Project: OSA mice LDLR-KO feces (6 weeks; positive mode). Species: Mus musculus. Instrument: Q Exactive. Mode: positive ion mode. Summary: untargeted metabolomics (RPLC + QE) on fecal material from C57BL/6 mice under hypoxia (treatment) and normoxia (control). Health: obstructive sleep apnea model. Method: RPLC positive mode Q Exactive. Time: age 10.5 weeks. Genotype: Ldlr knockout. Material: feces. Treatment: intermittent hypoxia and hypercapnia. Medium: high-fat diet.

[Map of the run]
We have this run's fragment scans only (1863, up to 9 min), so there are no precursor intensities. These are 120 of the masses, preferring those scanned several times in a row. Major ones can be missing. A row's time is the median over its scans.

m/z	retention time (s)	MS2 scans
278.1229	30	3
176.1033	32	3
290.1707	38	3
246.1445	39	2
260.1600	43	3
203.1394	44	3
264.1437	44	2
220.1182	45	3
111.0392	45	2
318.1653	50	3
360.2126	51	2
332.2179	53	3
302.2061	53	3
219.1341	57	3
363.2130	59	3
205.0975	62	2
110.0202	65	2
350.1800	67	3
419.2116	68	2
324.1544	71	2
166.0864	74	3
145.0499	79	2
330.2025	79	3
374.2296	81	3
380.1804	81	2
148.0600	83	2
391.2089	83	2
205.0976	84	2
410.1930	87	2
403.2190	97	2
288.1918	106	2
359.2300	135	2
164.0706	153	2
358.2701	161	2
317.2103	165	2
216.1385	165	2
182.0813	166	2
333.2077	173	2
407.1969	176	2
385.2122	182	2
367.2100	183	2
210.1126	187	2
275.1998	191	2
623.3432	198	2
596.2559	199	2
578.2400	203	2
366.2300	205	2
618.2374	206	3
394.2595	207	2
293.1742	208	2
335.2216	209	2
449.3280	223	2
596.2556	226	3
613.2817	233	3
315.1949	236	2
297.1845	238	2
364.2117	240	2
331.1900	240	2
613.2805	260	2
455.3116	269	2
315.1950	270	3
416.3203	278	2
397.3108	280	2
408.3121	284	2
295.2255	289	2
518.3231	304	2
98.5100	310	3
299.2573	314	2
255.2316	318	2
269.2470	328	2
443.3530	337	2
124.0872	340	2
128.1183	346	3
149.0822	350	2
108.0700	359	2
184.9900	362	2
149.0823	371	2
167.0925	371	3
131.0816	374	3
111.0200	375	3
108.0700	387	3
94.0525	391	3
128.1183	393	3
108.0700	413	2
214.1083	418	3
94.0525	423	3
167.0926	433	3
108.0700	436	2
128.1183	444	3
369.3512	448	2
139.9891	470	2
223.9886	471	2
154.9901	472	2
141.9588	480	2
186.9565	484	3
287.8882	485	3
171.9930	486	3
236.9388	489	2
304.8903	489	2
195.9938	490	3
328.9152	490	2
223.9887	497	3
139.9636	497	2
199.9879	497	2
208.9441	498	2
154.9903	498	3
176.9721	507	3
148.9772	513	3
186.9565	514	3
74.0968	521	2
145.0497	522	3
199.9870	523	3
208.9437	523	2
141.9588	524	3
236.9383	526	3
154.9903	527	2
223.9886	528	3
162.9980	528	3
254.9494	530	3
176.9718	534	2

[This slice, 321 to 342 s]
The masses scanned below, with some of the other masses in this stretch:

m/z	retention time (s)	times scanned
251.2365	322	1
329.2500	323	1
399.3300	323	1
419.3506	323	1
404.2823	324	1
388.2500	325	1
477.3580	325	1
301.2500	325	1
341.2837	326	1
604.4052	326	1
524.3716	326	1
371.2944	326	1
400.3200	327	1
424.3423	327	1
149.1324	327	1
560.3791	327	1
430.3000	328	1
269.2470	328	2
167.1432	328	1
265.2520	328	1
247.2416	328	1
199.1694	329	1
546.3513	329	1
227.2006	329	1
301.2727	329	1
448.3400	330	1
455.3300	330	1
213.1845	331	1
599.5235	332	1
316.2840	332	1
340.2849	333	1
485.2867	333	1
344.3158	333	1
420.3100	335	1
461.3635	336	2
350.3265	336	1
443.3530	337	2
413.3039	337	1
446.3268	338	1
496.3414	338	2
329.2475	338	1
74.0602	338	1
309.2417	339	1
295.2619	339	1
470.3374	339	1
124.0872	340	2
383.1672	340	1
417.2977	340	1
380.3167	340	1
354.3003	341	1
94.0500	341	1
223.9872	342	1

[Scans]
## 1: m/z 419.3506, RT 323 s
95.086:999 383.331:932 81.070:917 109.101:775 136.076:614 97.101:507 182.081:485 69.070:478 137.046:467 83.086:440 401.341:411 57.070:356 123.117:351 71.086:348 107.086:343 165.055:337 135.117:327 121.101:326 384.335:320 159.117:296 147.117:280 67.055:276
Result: Ion formula C27H47O3+; adduct and structure open. Class: Steroids and steroid derivatives.
Annotated peaks: 57.070 = C4H9+ | 67.055 = C5H7+ | 69.070 = C5H9+ | 71.086 = C5H11+ | 81.070 = C6H9+ | 83.086 = C6H11+ | 95.086 = C7H11+ | 97.101 = C7H13+ | 107.086 = C8H11+ | 109.101 = C8H13+ | 121.101 = C9H13+ | 123.117 = C9H15+ | 135.117 = C10H15+ | 147.117 = C11H15+ | 159.117 = C12H15+ | 165.055 = C9H9O3+ | 383.331 = C27H43O+ (loss of 2 H2O) | 401.341 = C27H45O2+ (loss of H2O)

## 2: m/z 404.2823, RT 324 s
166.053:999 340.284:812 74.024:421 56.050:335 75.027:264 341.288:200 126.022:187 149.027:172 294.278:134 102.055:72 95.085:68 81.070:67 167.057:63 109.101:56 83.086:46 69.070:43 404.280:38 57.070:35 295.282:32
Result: Likely formula C21H41NO4S ([M+H]+, ion C21H42NO4S+).
Annotated peaks: 56.050 = C3H6N+ | 69.070 = C5H9+ | 74.024 = C2H4NO2+ | 75.027 = C3H7S+ | 81.070 = C6H9+ | 83.086 = C6H11+ | 95.085 = C7H11+ | 102.055 = C4H8NO2+ | 109.101 = C8H13+ | 126.022 = C2H8NO3S+ | 149.027 = C5H9O3S+ | 166.053 = C5H12NO3S+ | 294.278 = C19H36NO+ | 340.284 = C20H38NO3+ (loss of CH4OS) | 404.280 = C21H42NO4S+ (precursor)
Structure candidates for C21H41NO4S [M+H]+, most likely first: 15% 2-(hexadecanoylamino)-4-methylsulfinylbutanoic acid, CCCCCCCCCCCCCCCC(=O)NC(CCS(C)=O)C(=O)O (in silico) | 85% not listed

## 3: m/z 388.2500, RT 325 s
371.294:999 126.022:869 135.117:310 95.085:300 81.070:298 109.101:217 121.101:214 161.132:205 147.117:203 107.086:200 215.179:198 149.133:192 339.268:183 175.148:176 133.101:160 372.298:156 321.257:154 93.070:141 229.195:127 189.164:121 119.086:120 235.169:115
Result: Likely formula C20H37NO4S ([M+H]+, ion C20H38NO4S+).
Annotated peaks: 81.070 = C6H9+ | 93.070 = C7H9+ | 95.085 = C7H11+ | 107.086 = C8H11+ | 109.101 = C8H13+ | 119.086 = C9H11+ | 121.101 = C9H13+ | 126.022 = C2H8NO3S+ | 133.101 = C10H13+ | 135.117 = C10H15+ | 147.117 = C11H15+ | 149.133 = C11H17+ | 161.132 = C12H17+ | 175.148 = C13H19+ | 189.164 = C14H21+ | 229.195 = C17H25+ | 235.169 = C15H23O2+

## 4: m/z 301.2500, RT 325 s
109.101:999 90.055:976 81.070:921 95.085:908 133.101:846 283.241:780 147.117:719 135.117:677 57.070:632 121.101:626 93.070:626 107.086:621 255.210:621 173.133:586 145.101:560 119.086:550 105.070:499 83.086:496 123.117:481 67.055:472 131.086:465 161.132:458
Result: Ion formula C21H33O+; adduct and structure open.
Annotated peaks: 57.070 = C4H9+ | 67.055 = C5H7+ | 81.070 = C6H9+ | 83.086 = C6H11+ | 93.070 = C7H9+ | 95.085 = C7H11+ | 105.070 = C8H9+ | 107.086 = C8H11+ | 109.101 = C8H13+ | 119.086 = C9H11+ | 121.101 = C9H13+ | 123.117 = C9H15+ | 131.086 = C10H11+ | 133.101 = C10H13+ | 135.117 = C10H15+ | 145.101 = C11H13+ | 147.117 = C11H15+ | 161.132 = C12H17+ | 173.133 = C13H17+ | 255.210 = C19H27+ (loss of C2H6O) | 283.241 = C21H31+ (loss of H2O)

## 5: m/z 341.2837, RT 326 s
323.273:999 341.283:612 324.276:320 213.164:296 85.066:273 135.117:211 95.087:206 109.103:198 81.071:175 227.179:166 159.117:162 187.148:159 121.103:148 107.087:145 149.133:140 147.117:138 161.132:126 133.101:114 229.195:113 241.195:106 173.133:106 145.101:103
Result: Ion formula C24H37O+; adduct and structure open. Class: Steroids and steroid derivatives.
Annotated peaks: 133.101 = C10H13+ | 135.117 = C10H15+ | 145.101 = C11H13+ | 147.117 = C11H15+ | 149.133 = C11H17+ | 159.117 = C12H15+ | 161.132 = C12H17+ | 173.133 = C13H17+ | 187.148 = C14H19+ | 213.164 = C16H21+ | 227.179 = C17H23+ | 229.195 = C17H25+ | 241.195 = C18H25+ | 323.273 = C24H35+ (loss of H2O) | 341.283 = C24H37O+ (precursor)
Structure candidates, most likely first: 4% CC(CCC=O)C1CCC2C3CCC4CC(O)CCC4(C)C3=CCC12C as [M+H-H2O]+ | 3% CC(=O)CCCC1CCC2C3CC=C4CC(O)CCC4(C)C3CCC12C as [M+H-H2O]+ | 3% Lithocholic acid, CC(CCC(=O)O)C1CCC2C3CCC4CC(O)CCC4(C)C3CCC12C as [M+H-2H2O]+ | 90% not listed

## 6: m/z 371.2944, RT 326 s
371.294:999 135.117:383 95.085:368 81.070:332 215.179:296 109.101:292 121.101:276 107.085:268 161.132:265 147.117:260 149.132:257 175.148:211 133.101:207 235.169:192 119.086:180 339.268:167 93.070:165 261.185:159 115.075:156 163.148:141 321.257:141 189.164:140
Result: Ion formula C25H39O2+; adduct and structure open.
Annotated peaks: 81.070 = C6H9+ | 93.070 = C7H9+ | 95.085 = C7H11+ | 107.085 = C8H11+ | 109.101 = C8H13+ | 115.075 = C6H11O2+ | 119.086 = C9H11+ | 121.101 = C9H13+ | 133.101 = C10H13+ | 135.117 = C10H15+ | 147.117 = C11H15+ | 149.132 = C11H17+ | 161.132 = C12H17+ | 163.148 = C12H19+ | 175.148 = C13H19+ | 189.164 = C14H21+ | 215.179 = C16H23+ | 235.169 = C15H23O2+ | 261.185 = C17H25O2+ | 321.257 = C24H33+ | 339.268 = C24H35O+ (loss of CH4O) | 371.294 = C25H39O2+ (precursor)

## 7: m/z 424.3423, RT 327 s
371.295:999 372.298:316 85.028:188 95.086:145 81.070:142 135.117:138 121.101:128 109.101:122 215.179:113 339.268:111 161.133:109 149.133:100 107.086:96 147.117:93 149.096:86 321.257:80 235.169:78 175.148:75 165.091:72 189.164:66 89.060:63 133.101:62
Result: [M+NH4]+ of C25H42O4; probably Methyl Deoxycholate, COC(=O)CCC(C)C1CCC2C3CCC4CC(O)CCC4(C)C3CC(O)C12C or a near isomer.
Annotated peaks: 81.070 = C6H9+ | 85.028 = C4H5O2+ | 95.086 = C7H11+ | 107.086 = C8H11+ | 109.101 = C8H13+ | 121.101 = C9H13+ | 133.101 = C10H13+ | 135.117 = C10H15+ | 147.117 = C11H15+ | 149.096 = C10H13O+ | 149.133 = C11H17+ | 161.133 = C12H17+ | 165.091 = C10H13O2+ | 175.148 = C13H19+ | 189.164 = C14H21+ | 215.179 = C16H23+ | 235.169 = C15H23O2+ | 321.257 = C24H33+ | 339.268 = C24H35O+ | 371.295 = C25H39O2+ (loss of 2 H2O + NH3)
Structure candidates for C25H42O4 [M+NH4]+, most likely first: 38% Methyl Deoxycholate, COC(=O)CCC(C)C1CCC2C3CCC4CC(O)CCC4(C)C3CC(O)C12C | 8% COC(=O)CCC(C)C1CCC2C3C(O)CC4CC(O)CCC4(C)C3CCC12C | 4% COC(=O)CCC(C)C1CCC2C3CC(O)C4CC(O)CCC4(C)C3CCC12C | 3% COC(=O)CCC(C)C1CCC2C3CCC4CC(O)CCC4(C)C3C(O)CC12C | 47% not listed

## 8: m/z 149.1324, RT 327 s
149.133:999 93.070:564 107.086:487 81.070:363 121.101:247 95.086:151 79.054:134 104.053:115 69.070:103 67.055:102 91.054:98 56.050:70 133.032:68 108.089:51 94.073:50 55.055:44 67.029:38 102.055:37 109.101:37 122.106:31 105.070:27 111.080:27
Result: Ion formula C11H17+; adduct and structure open.
Annotated peaks: 55.055 = C4H7+ (loss of C7H10) | 67.055 = C5H7+ (loss of C6H10) | 69.070 = C5H9+ (loss of C6H8) | 79.054 = C6H7+ (loss of C5H10) | 81.070 = C6H9+ (loss of C5H8) | 91.054 = C7H7+ (loss of C4H10) | 93.070 = C7H9+ (loss of C4H8) | 95.086 = C7H11+ (loss of C4H6) | 105.070 = C8H9+ (loss of C3H8) | 107.086 = C8H11+ (loss of C3H6) | 109.101 = C8H13+ (loss of C3H4) | 121.101 = C9H13+ (loss of C2H4) | 149.133 = C11H17+ (precursor)

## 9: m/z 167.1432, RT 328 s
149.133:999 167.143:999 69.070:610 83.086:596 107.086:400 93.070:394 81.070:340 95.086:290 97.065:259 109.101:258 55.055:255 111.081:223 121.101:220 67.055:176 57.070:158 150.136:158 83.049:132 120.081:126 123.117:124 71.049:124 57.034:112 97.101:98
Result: Formula only (level 4): ion C11H19O+; adduct uncertain.
Annotated peaks: 55.055 = C4H7+ | 57.034 = C3H5O+ | 57.070 = C4H9+ | 67.055 = C5H7+ | 69.070 = C5H9+ (loss of C6H10O) | 71.049 = C4H7O+ (loss of C7H12) | 81.070 = C6H9+ (loss of C5H10O) | 83.049 = C5H7O+ (loss of C6H12) | 83.086 = C6H11+ (loss of C5H8O) | 93.070 = C7H9+ (loss of C4H10O) | 95.086 = C7H11+ (loss of C4H8O) | 97.065 = C6H9O+ (loss of C5H10) | 97.101 = C7H13+ (loss of C4H6O) | 107.086 = C8H11+ (loss of C3H8O) | 109.101 = C8H13+ (loss of C3H6O) | 111.081 = C7H11O+ (loss of C4H8) | 121.101 = C9H13+ (loss of C2H6O) | 123.117 = C9H15+ (loss of C2H4O) | 149.133 = C11H17+ (loss of H2O) | 167.143 = C11H19O+ (precursor)

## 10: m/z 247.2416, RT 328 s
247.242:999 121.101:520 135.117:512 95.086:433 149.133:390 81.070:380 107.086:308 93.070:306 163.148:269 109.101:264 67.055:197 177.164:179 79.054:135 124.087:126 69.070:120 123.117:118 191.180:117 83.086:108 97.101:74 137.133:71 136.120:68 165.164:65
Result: Ion formula C18H31+; adduct and structure open.
Annotated peaks: 67.055 = C5H7+ | 69.070 = C5H9+ | 79.054 = C6H7+ | 81.070 = C6H9+ | 83.086 = C6H11+ | 93.070 = C7H9+ | 95.086 = C7H11+ | 97.101 = C7H13+ | 107.086 = C8H11+ | 109.101 = C8H13+ | 121.101 = C9H13+ | 123.117 = C9H15+ | 135.117 = C10H15+ | 137.133 = C10H17+ | 149.133 = C11H17+ (loss of C7H14) | 163.148 = C12H19+ (loss of C6H12) | 165.164 = C12H21+ (loss of C6H10) | 177.164 = C13H21+ (loss of C5H10) | 191.180 = C14H23+ (loss of C4H8) | 247.242 = C18H31+ (precursor)

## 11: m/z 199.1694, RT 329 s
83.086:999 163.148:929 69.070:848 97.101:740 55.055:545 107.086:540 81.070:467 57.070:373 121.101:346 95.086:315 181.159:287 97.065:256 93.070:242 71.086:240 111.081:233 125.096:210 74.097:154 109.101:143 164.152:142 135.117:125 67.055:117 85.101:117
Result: Ion formula C12H23O2+; adduct and structure open.
Annotated peaks: 55.055 = C4H7+ | 57.070 = C4H9+ | 67.055 = C5H7+ | 69.070 = C5H9+ | 71.086 = C5H11+ | 81.070 = C6H9+ | 83.086 = C6H11+ | 85.101 = C6H13+ | 93.070 = C7H9+ | 95.086 = C7H11+ | 97.065 = C6H9O+ | 97.101 = C7H13+ | 107.086 = C8H11+ | 109.101 = C8H13+ (loss of C4H10O2) | 111.081 = C7H11O+ (loss of C5H12O) | 121.101 = C9H13+ | 125.096 = C8H13O+ (loss of C4H10O) | 135.117 = C10H15+ | 163.148 = C12H19+ (loss of 2 H2O) | 181.159 = C12H21O+ (loss of H2O)

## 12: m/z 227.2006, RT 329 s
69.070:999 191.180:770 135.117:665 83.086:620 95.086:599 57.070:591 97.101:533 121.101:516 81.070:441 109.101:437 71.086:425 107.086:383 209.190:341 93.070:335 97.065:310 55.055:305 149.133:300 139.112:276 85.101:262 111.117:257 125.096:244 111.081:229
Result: Ion formula C14H27O2+; adduct and structure open.
Annotated peaks: 55.055 = C4H7+ | 57.070 = C4H9+ | 69.070 = C5H9+ | 71.086 = C5H11+ | 81.070 = C6H9+ | 83.086 = C6H11+ | 85.101 = C6H13+ | 93.070 = C7H9+ | 95.086 = C7H11+ | 97.065 = C6H9O+ | 97.101 = C7H13+ | 107.086 = C8H11+ | 109.101 = C8H13+ | 111.081 = C7H11O+ | 111.117 = C8H15+ | 121.101 = C9H13+ | 125.096 = C8H13O+ | 139.112 = C9H15O+ (loss of C5H12O) | 149.133 = C11H17+ | 191.180 = C14H23+ (loss of 2 H2O) | 209.190 = C14H25O+ (loss of H2O)

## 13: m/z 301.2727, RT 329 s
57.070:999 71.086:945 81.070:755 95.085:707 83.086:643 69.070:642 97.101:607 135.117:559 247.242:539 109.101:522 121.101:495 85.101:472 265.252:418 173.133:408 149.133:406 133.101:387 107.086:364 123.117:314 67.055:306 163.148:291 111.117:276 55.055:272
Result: Likely formula C18H36O3 ([M+H]+, ion C18H37O3+). Class: Fatty Acyls.
Annotated peaks: 55.055 = C4H7+ | 57.070 = C4H9+ | 67.055 = C5H7+ | 69.070 = C5H9+ | 71.086 = C5H11+ | 81.070 = C6H9+ | 83.086 = C6H11+ | 85.101 = C6H13+ | 95.085 = C7H11+ | 97.101 = C7H13+ | 107.086 = C8H11+ | 109.101 = C8H13+ | 111.117 = C8H15+ | 121.101 = C9H13+ | 123.117 = C9H15+ | 133.101 = C10H13+ | 135.117 = C10H15+ | 149.133 = C11H17+ | 163.148 = C12H19+ | 247.242 = C18H31+ (loss of 3 H2O) | 265.252 = C18H33O+ (loss of 2 H2O)
Structure candidates for C18H36O3 [M+H]+, most likely first: 13% 18-hydroxyoctadecanoic acid, O=C(O)CCCCCCCCCCCCCCCCCO | 7% 10(S)-Hydroxyoctadecanoic acid, CCCCCCCCC(O)CCCCCCCCC(=O)O | 80% not listed

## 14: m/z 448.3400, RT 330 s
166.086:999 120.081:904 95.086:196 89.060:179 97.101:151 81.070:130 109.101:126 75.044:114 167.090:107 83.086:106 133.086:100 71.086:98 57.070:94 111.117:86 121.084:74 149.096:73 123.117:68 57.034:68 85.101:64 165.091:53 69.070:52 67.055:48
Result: Ion formula C27H46NO4+; adduct and structure open.
Annotated peaks: 57.034 = C3H5O+ | 57.070 = C4H9+ | 67.055 = C5H7+ | 69.070 = C5H9+ | 71.086 = C5H11+ | 75.044 = C3H7O2+ | 81.070 = C6H9+ | 83.086 = C6H11+ | 85.101 = C6H13+ | 95.086 = C7H11+ | 97.101 = C7H13+ | 109.101 = C8H13+ | 111.117 = C8H15+ | 120.081 = C8H10N+ | 123.117 = C9H15+ | 149.096 = C10H13O+ | 165.091 = C10H13O2+ | 166.086 = C9H12NO2+

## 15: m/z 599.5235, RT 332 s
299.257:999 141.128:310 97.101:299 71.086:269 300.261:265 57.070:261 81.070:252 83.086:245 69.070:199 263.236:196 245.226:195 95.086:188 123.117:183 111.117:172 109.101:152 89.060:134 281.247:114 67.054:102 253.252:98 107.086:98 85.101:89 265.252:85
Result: Candidate ion formulas, none certain: C36H71O6+, score 0.81. Top candidate: [M+H]+ of C36H70O6. Under C36H71O6+: fragments: 299.257 C18H35O3+, 281.247 C18H33O2+, 265.252 C18H33O+, 263.236 C18H31O+, 253.252 C17H33O+, 245.226 C18H29+, 141.128 C9H17O+, 123.117 C9H15+, 111.117 C8H15+, 109.101 C8H13+, 107.086 C8H11+, 97.101 C7H13+, 95.086 C7H11+, 85.101 C6H13+, 83.086 C6H11+, 81.070 C6H9+, 71.086 C5H11+, 69.070 C5H9+, 67.054 C5H7+, 57.070 C4H9+. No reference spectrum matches.

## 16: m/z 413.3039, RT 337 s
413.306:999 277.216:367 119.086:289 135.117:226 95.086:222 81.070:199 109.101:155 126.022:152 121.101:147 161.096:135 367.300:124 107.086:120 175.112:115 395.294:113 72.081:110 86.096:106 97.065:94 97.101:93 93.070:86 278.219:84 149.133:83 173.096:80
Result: Neutral losses: H2O to 395.294, CH2O2 to 367.300. Low-mass fragments fit 149.133 C11H17+, 135.117 C10H15+, 121.101 C9H13+, 119.086 C9H11+, 109.101 C8H13+, 107.086 C8H11+, 97.101 C7H13+, 95.086 C7H11+, 93.070 C7H9+, 86.096 C5H12N+, 81.070 C6H9+, 72.081 C4H10N+. No confident formula. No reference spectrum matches.

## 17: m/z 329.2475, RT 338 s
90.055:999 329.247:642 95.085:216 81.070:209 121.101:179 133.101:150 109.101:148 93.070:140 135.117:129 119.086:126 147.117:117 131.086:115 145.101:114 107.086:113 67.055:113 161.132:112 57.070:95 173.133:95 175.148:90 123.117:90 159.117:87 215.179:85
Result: Ion formula C22H33O2+; adduct and structure open.
Annotated peaks: 57.070 = C4H9+ | 67.055 = C5H7+ | 81.070 = C6H9+ | 93.070 = C7H9+ | 95.085 = C7H11+ | 107.086 = C8H11+ | 109.101 = C8H13+ | 119.086 = C9H11+ | 121.101 = C9H13+ | 123.117 = C9H15+ | 131.086 = C10H11+ | 133.101 = C10H13+ | 135.117 = C10H15+ | 145.101 = C11H13+ | 147.117 = C11H15+ | 159.117 = C12H15+ | 161.132 = C12H17+ | 173.133 = C13H17+ | 175.148 = C13H19+ | 215.179 = C16H23+ | 329.247 = C22H33O2+ (precursor)

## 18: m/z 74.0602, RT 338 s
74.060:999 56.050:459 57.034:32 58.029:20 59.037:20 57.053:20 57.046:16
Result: Likely formula C3H7NO ([M+H]+, ion C3H8NO+).
Annotated peaks: 56.050 = C3H6N+ (loss of H2O) | 57.034 = C3H5O+ (loss of NH3) | 58.029 = C2H4NO+ (loss of CH4) | 74.060 = C3H8NO+ (precursor)
Structure candidates for C3H7NO [M+H]+, most likely first: 42% Aminoacetone, CC(=O)CN | 6% Acetone oxime, CC(C)=NO | 3% N-Methylacetamide, CNC(C)=O | 3% 3-Aminopropanal, NCCC=O | 46% not listed

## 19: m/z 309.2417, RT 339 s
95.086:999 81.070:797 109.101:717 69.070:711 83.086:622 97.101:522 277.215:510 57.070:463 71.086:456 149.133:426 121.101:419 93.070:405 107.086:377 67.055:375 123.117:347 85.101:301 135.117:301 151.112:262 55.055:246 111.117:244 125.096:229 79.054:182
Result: A weak lead: FA 18:3;O methyl ester, C19H32O3, [M+H]+.
Annotated peaks: 55.055 = C4H7+ | 57.070 = C4H9+ | 67.055 = C5H7+ | 69.070 = C5H9+ | 71.086 = C5H11+ | 79.054 = C6H7+ | 81.070 = C6H9+ | 83.086 = C6H11+ | 85.101 = C6H13+ | 93.070 = C7H9+ | 95.086 = C7H11+ | 97.101 = C7H13+ | 107.086 = C8H11+ | 109.101 = C8H13+ | 111.117 = C8H15+ | 121.101 = C9H13+ | 123.117 = C9H15+ | 125.096 = C8H13O+ | 135.117 = C10H15+ | 149.133 = C11H17+ | 151.112 = C10H15O+ | 277.215 = C18H29O2+ (loss of CH4O)

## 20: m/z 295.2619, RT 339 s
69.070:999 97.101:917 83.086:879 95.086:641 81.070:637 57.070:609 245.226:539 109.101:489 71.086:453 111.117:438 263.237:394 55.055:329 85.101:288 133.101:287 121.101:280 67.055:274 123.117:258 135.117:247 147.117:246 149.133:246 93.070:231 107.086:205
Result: A weak lead: FA 18:1;O methyl ester, C19H36O3, [M+H-H2O]+.
Annotated peaks: 55.055 = C4H7+ | 57.070 = C4H9+ | 67.055 = C5H7+ | 69.070 = C5H9+ | 71.086 = C5H11+ | 81.070 = C6H9+ | 83.086 = C6H11+ | 85.101 = C6H13+ | 93.070 = C7H9+ | 95.086 = C7H11+ | 97.101 = C7H13+ | 107.086 = C8H11+ | 109.101 = C8H13+ | 111.117 = C8H15+ | 121.101 = C9H13+ | 123.117 = C9H15+ | 133.101 = C10H13+ | 135.117 = C10H15+ | 147.117 = C11H15+ | 149.133 = C11H17+ | 245.226 = C18H29+ | 263.237 = C18H31O+ (loss of CH4O)

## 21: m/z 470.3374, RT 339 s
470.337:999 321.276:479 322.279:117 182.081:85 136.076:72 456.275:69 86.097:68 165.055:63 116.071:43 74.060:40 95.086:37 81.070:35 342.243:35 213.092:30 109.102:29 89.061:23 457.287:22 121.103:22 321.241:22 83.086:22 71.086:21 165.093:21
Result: Low-mass fragments fit 116.071 C5H10NO2+, 95.086 C7H11+, 86.097 C5H12N+, 81.070 C6H9+, 74.060 C3H8NO+. Candidate ion formulas, none certain: C28H44N3O3+, score 0.13. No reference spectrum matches.

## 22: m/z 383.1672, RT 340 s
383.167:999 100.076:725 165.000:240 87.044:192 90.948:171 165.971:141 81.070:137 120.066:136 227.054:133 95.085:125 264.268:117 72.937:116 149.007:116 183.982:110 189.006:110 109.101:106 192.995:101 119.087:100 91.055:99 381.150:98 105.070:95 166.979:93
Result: Reads as iron adduct ion (FeC14H35N2O4S+).

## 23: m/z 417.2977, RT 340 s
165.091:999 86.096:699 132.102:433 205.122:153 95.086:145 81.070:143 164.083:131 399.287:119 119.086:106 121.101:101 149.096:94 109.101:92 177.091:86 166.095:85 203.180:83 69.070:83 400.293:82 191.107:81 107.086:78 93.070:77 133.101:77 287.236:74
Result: Neutral losses: H2O to 399.287. Low-mass fragments fit 133.101 C10H13+, 121.101 C9H13+, 119.086 C9H11+, 109.101 C8H13+, 107.086 C8H11+, 95.086 C7H11+, 93.070 C7H9+, 86.096 C5H12N+, 81.070 C6H9+, 69.070 C5H9+. Candidate ion formulas, none certain: C21H41N2O6+, score 0.21. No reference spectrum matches.

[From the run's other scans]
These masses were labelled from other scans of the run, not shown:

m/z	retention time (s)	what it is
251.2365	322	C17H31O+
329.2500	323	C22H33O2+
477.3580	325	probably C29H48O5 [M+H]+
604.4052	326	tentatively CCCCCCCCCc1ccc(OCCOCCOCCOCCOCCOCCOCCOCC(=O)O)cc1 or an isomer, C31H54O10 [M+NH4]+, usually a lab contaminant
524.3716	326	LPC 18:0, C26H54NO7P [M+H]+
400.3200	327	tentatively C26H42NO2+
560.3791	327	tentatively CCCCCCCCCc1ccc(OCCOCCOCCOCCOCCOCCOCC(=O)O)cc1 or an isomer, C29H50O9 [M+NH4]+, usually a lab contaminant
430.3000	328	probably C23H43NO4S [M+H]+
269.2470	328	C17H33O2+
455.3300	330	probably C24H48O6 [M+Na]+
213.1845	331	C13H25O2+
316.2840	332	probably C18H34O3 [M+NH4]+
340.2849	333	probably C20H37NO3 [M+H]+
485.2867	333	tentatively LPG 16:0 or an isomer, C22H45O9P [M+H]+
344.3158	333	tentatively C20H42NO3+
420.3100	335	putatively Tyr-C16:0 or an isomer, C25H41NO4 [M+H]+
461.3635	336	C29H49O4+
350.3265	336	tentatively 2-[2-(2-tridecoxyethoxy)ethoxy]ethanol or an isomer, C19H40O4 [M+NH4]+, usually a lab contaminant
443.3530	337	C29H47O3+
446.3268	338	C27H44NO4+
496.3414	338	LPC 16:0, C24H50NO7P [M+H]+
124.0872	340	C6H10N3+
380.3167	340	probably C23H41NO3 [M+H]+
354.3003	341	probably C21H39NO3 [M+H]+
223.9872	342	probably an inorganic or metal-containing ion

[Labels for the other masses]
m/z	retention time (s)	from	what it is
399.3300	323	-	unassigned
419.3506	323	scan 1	C27H47O3+
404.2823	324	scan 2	probably C21H41NO4S [M+H]+
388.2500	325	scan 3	probably C20H37NO4S [M+H]+
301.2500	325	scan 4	C21H33O+
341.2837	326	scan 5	C24H37O+
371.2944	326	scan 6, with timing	probably [M+H-2H2O]+ of the molecule that gives 424.3423 (likely Methyl Deoxycholate or an isomer)
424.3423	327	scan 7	likely Methyl Deoxycholate or an isomer, C25H42O4 [M+NH4]+
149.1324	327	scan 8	C11H17+
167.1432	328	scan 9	C11H19O+
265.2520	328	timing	probably [M+H-2H2O]+ of the molecule that gives 301.2727 (C18H36O3)
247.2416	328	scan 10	C18H31+
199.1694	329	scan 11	C12H23O2+
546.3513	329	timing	probably [M+Na]+ of the molecule that gives 524.3716 (LPC 18:0)
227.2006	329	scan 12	C14H27O2+
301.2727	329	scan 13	probably C18H36O3 [M+H]+
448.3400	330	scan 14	C27H46NO4+
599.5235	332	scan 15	unassigned
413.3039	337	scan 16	unassigned
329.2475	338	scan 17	C22H33O2+
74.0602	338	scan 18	probably C3H7NO [M+H]+
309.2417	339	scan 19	tentatively FA 18:3;O methyl ester, C19H32O3 [M+H]+
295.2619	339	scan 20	tentatively FA 18:1;O methyl ester, C19H36O3 [M+H-H2O]+
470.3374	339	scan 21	unassigned
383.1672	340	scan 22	probably an iron adduct ion
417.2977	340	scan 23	unassigned
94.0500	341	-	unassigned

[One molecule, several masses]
- At 326 s, 2 masses probably come from one molecule, LPC 18:0 (C26H54NO7P): 524.3716 [M+H]+ and 546.3513 [M+Na]+.
- At 327 s, 2 masses probably come from one molecule, likely Methyl Deoxycholate or an isomer (C25H42O4): 424.3423 [M+NH4]+ and 371.2944 [M+H-2H2O]+.
- At 329 s, 2 masses probably come from one molecule, C18H36O3: 301.2727 [M+H]+ and 265.2520 [M+H-2H2O]+.